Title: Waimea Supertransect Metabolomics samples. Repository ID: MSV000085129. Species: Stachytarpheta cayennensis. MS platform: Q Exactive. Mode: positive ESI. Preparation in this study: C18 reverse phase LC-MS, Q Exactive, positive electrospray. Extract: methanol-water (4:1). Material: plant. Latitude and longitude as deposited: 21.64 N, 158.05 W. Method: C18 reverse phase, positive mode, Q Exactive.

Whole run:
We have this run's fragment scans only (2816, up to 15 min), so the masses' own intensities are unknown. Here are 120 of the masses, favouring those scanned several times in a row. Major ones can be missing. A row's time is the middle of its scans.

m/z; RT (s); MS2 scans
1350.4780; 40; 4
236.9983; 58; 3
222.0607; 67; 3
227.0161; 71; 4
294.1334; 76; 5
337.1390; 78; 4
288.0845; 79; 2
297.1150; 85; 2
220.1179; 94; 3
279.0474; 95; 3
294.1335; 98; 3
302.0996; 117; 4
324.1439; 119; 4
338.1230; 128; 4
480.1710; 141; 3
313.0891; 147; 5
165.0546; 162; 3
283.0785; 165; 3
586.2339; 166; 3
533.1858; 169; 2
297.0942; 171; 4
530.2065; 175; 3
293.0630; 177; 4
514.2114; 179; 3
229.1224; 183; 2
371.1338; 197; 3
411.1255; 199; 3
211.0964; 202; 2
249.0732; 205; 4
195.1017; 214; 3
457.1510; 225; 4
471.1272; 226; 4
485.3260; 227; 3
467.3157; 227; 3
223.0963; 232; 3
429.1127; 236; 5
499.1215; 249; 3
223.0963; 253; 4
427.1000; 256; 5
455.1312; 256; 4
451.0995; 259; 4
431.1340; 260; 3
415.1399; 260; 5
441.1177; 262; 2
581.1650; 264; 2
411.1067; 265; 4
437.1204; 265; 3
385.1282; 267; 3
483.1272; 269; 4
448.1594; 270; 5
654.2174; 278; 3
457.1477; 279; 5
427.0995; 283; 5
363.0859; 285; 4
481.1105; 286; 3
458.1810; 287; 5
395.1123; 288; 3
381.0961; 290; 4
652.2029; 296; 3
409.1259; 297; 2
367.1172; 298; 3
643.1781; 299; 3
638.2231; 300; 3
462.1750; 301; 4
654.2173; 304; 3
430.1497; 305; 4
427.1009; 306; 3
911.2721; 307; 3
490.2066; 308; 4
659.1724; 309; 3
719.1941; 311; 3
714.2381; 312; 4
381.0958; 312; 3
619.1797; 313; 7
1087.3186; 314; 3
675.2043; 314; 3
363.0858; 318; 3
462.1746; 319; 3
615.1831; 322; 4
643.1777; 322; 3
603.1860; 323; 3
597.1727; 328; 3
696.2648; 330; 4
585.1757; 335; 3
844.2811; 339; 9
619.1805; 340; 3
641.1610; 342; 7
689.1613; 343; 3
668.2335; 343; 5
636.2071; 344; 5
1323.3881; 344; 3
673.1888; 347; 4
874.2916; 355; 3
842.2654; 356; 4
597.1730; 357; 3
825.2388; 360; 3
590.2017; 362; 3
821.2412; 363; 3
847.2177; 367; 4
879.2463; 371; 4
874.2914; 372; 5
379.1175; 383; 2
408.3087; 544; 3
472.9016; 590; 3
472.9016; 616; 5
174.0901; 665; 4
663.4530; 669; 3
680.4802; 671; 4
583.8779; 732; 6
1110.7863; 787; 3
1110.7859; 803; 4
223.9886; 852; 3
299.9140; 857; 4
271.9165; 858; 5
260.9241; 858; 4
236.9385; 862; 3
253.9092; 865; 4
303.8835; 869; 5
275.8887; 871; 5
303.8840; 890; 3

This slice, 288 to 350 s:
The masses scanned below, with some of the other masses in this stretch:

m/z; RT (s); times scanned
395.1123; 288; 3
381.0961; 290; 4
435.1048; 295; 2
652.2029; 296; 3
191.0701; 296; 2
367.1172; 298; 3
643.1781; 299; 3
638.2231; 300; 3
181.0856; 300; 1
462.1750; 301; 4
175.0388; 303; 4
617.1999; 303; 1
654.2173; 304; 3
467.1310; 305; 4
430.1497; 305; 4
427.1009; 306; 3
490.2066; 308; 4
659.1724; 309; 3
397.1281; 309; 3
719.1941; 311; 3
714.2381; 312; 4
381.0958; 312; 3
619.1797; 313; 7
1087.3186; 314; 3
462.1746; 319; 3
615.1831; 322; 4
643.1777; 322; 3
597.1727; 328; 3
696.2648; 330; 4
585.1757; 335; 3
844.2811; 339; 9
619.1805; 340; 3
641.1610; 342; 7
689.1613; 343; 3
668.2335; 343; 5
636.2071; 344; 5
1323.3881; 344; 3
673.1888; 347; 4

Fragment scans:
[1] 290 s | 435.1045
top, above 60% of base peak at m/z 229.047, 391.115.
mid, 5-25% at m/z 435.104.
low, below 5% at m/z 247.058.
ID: The ion is C22H20NaO8+. Estimated probability 0.94.
Assigned peaks:
435.104: precursor
229.047: C11H10NaO4+

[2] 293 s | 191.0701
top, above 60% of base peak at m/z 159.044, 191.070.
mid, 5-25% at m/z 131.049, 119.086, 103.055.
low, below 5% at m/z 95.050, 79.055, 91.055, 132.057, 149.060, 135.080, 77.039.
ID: Level 3: related to the [M+H-H2O]+ ion of Sinapyl alcohol, COc1cc(C=CCO)cc(OC)c1O, with -H2 (-2.0157 Da). Ion formula C11H11O3+. Treat the relationship as a lead only.
Assigned peaks:
191.070: precursor
159.044: C10H7O2+
149.060: C9H9O2+
135.080: C9H11O+
131.049: C9H7O+
119.086: C9H11+
103.055: C8H7+
95.050: C6H7O+
91.055: C7H7+
79.055: C6H7+
77.039: C6H5+

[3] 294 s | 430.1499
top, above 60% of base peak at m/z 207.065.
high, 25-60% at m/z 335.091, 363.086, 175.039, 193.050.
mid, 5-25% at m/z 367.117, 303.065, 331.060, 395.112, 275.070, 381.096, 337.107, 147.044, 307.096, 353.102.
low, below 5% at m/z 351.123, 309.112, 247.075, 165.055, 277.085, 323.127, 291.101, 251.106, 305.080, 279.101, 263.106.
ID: The ion is C22H24NO8+. Estimated probability 0.95.
Assigned peaks:
395.112: C22H19O7+
367.117: C21H19O6+
353.102: C20H17O6+
351.123: C21H19O5+
337.107: C20H17O5+
303.065: C19H11O4+
247.075: C17H11O2+
207.065: C11H11O4+
193.050: C10H9O4+
175.039: C10H7O3+
147.044: C9H7O2+

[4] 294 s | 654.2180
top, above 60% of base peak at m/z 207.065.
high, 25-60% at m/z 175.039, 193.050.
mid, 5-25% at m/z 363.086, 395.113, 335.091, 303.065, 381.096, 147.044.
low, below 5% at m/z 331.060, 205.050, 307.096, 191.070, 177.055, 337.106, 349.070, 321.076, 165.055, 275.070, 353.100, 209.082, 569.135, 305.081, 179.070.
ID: C33H36NO13+; most likely C33H32O13 as [M+NH4]+. No structure assigned. Estimated probability 0.91.
Assigned peaks:
395.113: C22H19O7+
363.086: C21H15O6+
335.091: C20H15O5+
331.060: C20H11O5+
303.065: C19H11O4+
207.065: C11H11O4+
193.050: C10H9O4+
175.039: C10H7O3+
147.044: C9H7O2+

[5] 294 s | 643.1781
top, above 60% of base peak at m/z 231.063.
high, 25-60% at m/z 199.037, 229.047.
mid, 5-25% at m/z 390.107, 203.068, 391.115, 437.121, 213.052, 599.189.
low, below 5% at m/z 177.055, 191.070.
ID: C33H32NaO12+; most likely C33H32O12 as [M+Na]+. No structure assigned. Estimated probability 0.95.
Assigned peaks:
599.189: C32H32NaO10+
437.121: C22H22NaO8+
390.107: C21H19NaO6+•
231.063: C11H12NaO4+
229.047: C11H10NaO4+
213.052: C11H10NaO3+
203.068: C10H12NaO3+
199.037: C10H8NaO3+
Candidates for C33H32O12 [M+Na]+, with the chance of each:
0.06 COC(=O)C=Cc1ccc(OC(=Cc2ccc(OC(=Cc3ccc(OC)c(OC)c3)C(=O)OC)c(OC)c2)C(=O)O)c(OC)c1 (in silico)
0.06 CCOC(=O)C=Cc1cc(OC)c(O)c(-c2cc(C=C(Oc3ccc(C=CC(=O)OC)cc3OC)C(=O)O)cc(OC)c2O)c1 (in silico)
0.88 something else

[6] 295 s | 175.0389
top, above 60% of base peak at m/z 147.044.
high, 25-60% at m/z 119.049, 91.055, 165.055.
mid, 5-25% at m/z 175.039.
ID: The ion is C10H7O3+. Estimated probability 1.00.
Assigned peaks:
175.039: precursor
147.044: C9H7O2+
119.049: C8H7O+
91.055: C7H7+

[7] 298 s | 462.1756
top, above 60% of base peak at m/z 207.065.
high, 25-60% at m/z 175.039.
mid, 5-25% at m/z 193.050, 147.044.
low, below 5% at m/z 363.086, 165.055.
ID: Tentative composition C23H28NO9+. Estimated probability 0.80.
Assigned peaks:
207.065: C11H11O4+
193.050: C10H9O4+
175.039: C10H7O3+
147.044: C9H7O2+

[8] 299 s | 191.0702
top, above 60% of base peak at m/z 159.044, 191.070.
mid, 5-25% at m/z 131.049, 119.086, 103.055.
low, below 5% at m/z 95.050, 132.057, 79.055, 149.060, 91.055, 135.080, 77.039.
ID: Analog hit: Sinapyl alcohol | COc1cc(C=CCO)cc(OC)c1O | [M+H-H2O]+ | delta -2.0157 | -H2. Ion formula C11H11O3+. The scaffold is a hypothesis.
Assigned peaks:
191.070: precursor
159.044: C10H7O2+
149.060: C9H9O2+
135.080: C9H11O+
131.049: C9H7O+
119.086: C9H11+
103.055: C8H7+
95.050: C6H7O+
91.055: C7H7+
79.055: C6H7+
77.039: C6H5+

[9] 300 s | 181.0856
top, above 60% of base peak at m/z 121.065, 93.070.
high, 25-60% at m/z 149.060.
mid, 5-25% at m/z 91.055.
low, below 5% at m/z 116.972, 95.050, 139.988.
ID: The ion is C10H13O3+. Estimated probability 1.00.
Assigned peaks:
149.060: C9H9O2+
121.065: C8H9O+
95.050: C6H7O+
93.070: C7H9+
91.055: C7H7+

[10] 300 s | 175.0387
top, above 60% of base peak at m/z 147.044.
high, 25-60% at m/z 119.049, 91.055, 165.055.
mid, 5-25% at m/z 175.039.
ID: The ion is C10H7O3+. Estimated probability 1.00.
Assigned peaks:
175.039: precursor
147.044: C9H7O2+
119.049: C8H7O+
91.055: C7H7+

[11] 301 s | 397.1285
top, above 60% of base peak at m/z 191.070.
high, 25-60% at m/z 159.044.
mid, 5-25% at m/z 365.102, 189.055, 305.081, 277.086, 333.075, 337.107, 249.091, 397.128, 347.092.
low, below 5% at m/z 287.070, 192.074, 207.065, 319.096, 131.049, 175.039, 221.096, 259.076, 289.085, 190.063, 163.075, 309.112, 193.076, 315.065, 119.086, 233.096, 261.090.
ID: The ion is C22H21O7+. Estimated probability 0.97.
Assigned peaks:
397.128: precursor
365.102: C21H17O6+
347.092: C21H15O5+
277.086: C18H13O3+
249.091: C17H13O2+
191.070: C11H11O3+
189.055: C11H9O3+
159.044: C10H7O2+
Candidates for C22H20O7 [M+H]+, with the chance of each:
0.13 Preussomerin YT2, COC1CCC23Oc4cccc5c4C(Oc4ccc(O)c1c42)(O3)C(OC)CC5=O
0.03 COC(=O)C1=COC2OC3C(=Cc4ccc(C)c(OC)c4)C(=O)OC34C=CC1C24
0.84 something else

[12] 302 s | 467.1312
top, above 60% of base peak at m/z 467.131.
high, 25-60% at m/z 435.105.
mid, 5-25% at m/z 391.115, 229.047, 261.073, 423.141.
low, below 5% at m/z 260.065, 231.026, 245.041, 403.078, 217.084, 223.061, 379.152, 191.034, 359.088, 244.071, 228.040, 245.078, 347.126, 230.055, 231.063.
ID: C23H24NaO9+; most likely C23H24O9 as [M+Na]+. No structure assigned. Estimated probability 0.97.
Assigned peaks:
467.131: precursor
435.105: C22H20NaO8+
423.141: C22H24NaO7+
391.115: C21H20NaO6+
379.152: C21H24NaO5+
261.073: C12H14NaO5+
231.026: C10H8NaO5+
229.047: C11H10NaO4+
223.061: C11H11O5+
217.084: C11H14NaO3+
191.034: C10H7O4+

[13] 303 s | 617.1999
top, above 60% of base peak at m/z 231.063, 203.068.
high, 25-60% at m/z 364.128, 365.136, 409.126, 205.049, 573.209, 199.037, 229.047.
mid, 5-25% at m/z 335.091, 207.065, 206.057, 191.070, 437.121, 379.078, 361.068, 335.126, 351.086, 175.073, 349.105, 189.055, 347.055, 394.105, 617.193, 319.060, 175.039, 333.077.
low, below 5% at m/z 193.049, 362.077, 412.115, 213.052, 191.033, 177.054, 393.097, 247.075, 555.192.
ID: C32H34NaO11+; most likely C32H34O11 as [M+Na]+. No structure assigned. Estimated probability 0.92.
Assigned peaks:
573.209: C31H34NaO9+
437.121: C22H22NaO8+
409.126: C21H22NaO7+
393.097: C22H17O7+
365.136: C20H22NaO5+
364.128: C20H21NaO5+•
361.068: C19H14NaO6+
351.086: C20H15O6+
349.105: C19H18NaO5+
347.055: C20H11O6+
335.126: C19H20NaO4+
333.077: C20H13O5+
319.060: C19H11O5+
247.075: C17H11O2+
231.063: C11H12NaO4+
229.047: C11H10NaO4+
207.065: C11H11O4+
206.057: C11H10O4+•
205.049: C11H9O4+
203.068: C10H12NaO3+
199.037: C10H8NaO3+
193.049: C10H9O4+
191.033: C8H8NaO4+
189.055: C11H9O3+
177.054: C10H9O3+
175.073: C9H12NaO2+
175.039: C10H7O3+

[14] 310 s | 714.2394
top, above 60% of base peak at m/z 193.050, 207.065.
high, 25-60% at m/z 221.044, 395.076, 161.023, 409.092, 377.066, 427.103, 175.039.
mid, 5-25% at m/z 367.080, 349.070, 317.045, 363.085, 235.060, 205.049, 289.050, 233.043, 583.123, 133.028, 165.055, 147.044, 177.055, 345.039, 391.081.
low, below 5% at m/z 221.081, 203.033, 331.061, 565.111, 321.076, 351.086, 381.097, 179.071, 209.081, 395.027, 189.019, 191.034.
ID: C35H40NO15+; most likely C35H36O15 as [M+NH4]+. No structure assigned. Estimated probability 0.90.
Assigned peaks:
427.103: C22H19O9+
409.092: C22H17O8+
377.066: C21H13O7+
351.086: C20H15O6+
349.070: C20H13O6+
331.061: C20H11O5+
321.076: C19H13O5+
235.060: C12H11O5+
221.081: C12H13O4+
221.044: C11H9O5+
207.065: C11H11O4+
205.049: C11H9O4+
203.033: C11H7O4+
193.050: C10H9O4+
177.055: C10H9O3+
175.039: C10H7O3+
165.055: C9H9O3+
161.023: C9H5O3+
147.044: C9H7O2+
133.028: C8H5O2+

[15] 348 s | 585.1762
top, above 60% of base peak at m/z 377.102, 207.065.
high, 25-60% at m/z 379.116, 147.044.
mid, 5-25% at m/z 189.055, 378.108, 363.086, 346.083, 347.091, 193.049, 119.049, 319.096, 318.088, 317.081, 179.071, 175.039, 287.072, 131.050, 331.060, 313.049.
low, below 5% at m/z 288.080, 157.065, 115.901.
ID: Tentative composition C33H29O10+. Estimated probability 0.50.
Assigned peaks:
377.102: C22H17O6+
363.086: C21H15O6+
346.083: C21H14O5+•
331.060: C20H11O5+
319.096: C20H15O4+
317.081: C20H13O4+
207.065: C11H11O4+
193.049: C10H9O4+
189.055: C11H9O3+
179.071: C10H11O3+
175.039: C10H7O3+
157.065: C11H9O+
147.044: C9H7O2+
131.050: C9H7O+
119.049: C8H7O+

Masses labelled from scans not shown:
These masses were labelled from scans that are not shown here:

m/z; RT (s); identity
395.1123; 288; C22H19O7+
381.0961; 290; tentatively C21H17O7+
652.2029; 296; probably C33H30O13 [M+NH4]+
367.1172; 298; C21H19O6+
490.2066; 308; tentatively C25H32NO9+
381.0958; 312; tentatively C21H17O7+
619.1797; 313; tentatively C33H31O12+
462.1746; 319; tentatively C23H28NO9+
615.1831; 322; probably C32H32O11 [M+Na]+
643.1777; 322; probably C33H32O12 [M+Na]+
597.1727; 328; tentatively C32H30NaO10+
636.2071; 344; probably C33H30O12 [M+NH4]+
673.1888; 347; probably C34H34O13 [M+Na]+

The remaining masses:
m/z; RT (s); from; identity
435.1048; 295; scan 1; C22H20NaO8+
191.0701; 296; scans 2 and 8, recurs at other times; C11H11O3+ (perhaps background, or a peak's tail)
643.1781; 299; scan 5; probably C33H32O12 [M+Na]+
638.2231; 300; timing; probably [M+NH4]+ of the molecule that gives 643.1781 (C33H32O12)
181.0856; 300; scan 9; C10H13O3+
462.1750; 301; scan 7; tentatively C23H28NO9+
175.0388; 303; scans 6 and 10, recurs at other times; C10H7O3+ (perhaps background, or a peak's tail)
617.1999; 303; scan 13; probably C32H34O11 [M+Na]+
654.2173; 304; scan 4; probably C33H32O13 [M+NH4]+
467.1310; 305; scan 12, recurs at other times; probably C23H24O9 [M+Na]+ (perhaps background, or a peak's tail)
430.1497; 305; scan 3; C22H24NO8+
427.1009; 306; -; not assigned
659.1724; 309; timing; probably [M+Na]+ of the molecule that gives 654.2173 (C33H32O13)
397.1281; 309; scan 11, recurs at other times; C22H21O7+ (perhaps background, or a peak's tail)
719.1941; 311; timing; probably [M+Na]+ of the molecule that gives 714.2381 (C35H36O15)
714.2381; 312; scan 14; probably C35H36O15 [M+NH4]+
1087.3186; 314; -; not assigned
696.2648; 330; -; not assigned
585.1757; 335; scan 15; tentatively C33H29O10+
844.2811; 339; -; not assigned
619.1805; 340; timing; probably [M+H]+ of the molecule that gives 636.2071 (C33H30O12)
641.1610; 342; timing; probably [M+Na]+ of the molecule that gives 636.2071 (C33H30O12)
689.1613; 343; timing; probably [M+K]+ of the molecule that gives 673.1888 (C34H34O13)
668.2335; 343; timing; probably [M+NH4]+ of the molecule that gives 673.1888 (C34H34O13)
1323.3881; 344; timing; probably [2M+Na]+ of the molecule that gives 673.1888 (C34H34O13)

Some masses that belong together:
- At 299 s, 2 masses probably come from one molecule, C33H32O12: 643.1781 [M+Na]+ and 638.2231 [M+NH4]+.
- At 304 s, 2 masses probably come from one molecule, C33H32O13: 654.2173 [M+NH4]+ and 659.1724 [M+Na]+.
- At 312 s, 2 masses probably come from one molecule, C35H36O15: 714.2381 [M+NH4]+ and 719.1941 [M+Na]+.
- At 344 s, 3 masses probably come from one molecule, C33H30O12: 636.2071 [M+NH4]+, 619.1805 [M+H]+ and 641.1610 [M+Na]+.
- At 347 s, 4 masses probably come from one molecule, C34H34O13: 673.1888 [M+Na]+, 668.2335 [M+NH4]+, 689.1613 [M+K]+ and 1323.3881 [2M+Na]+.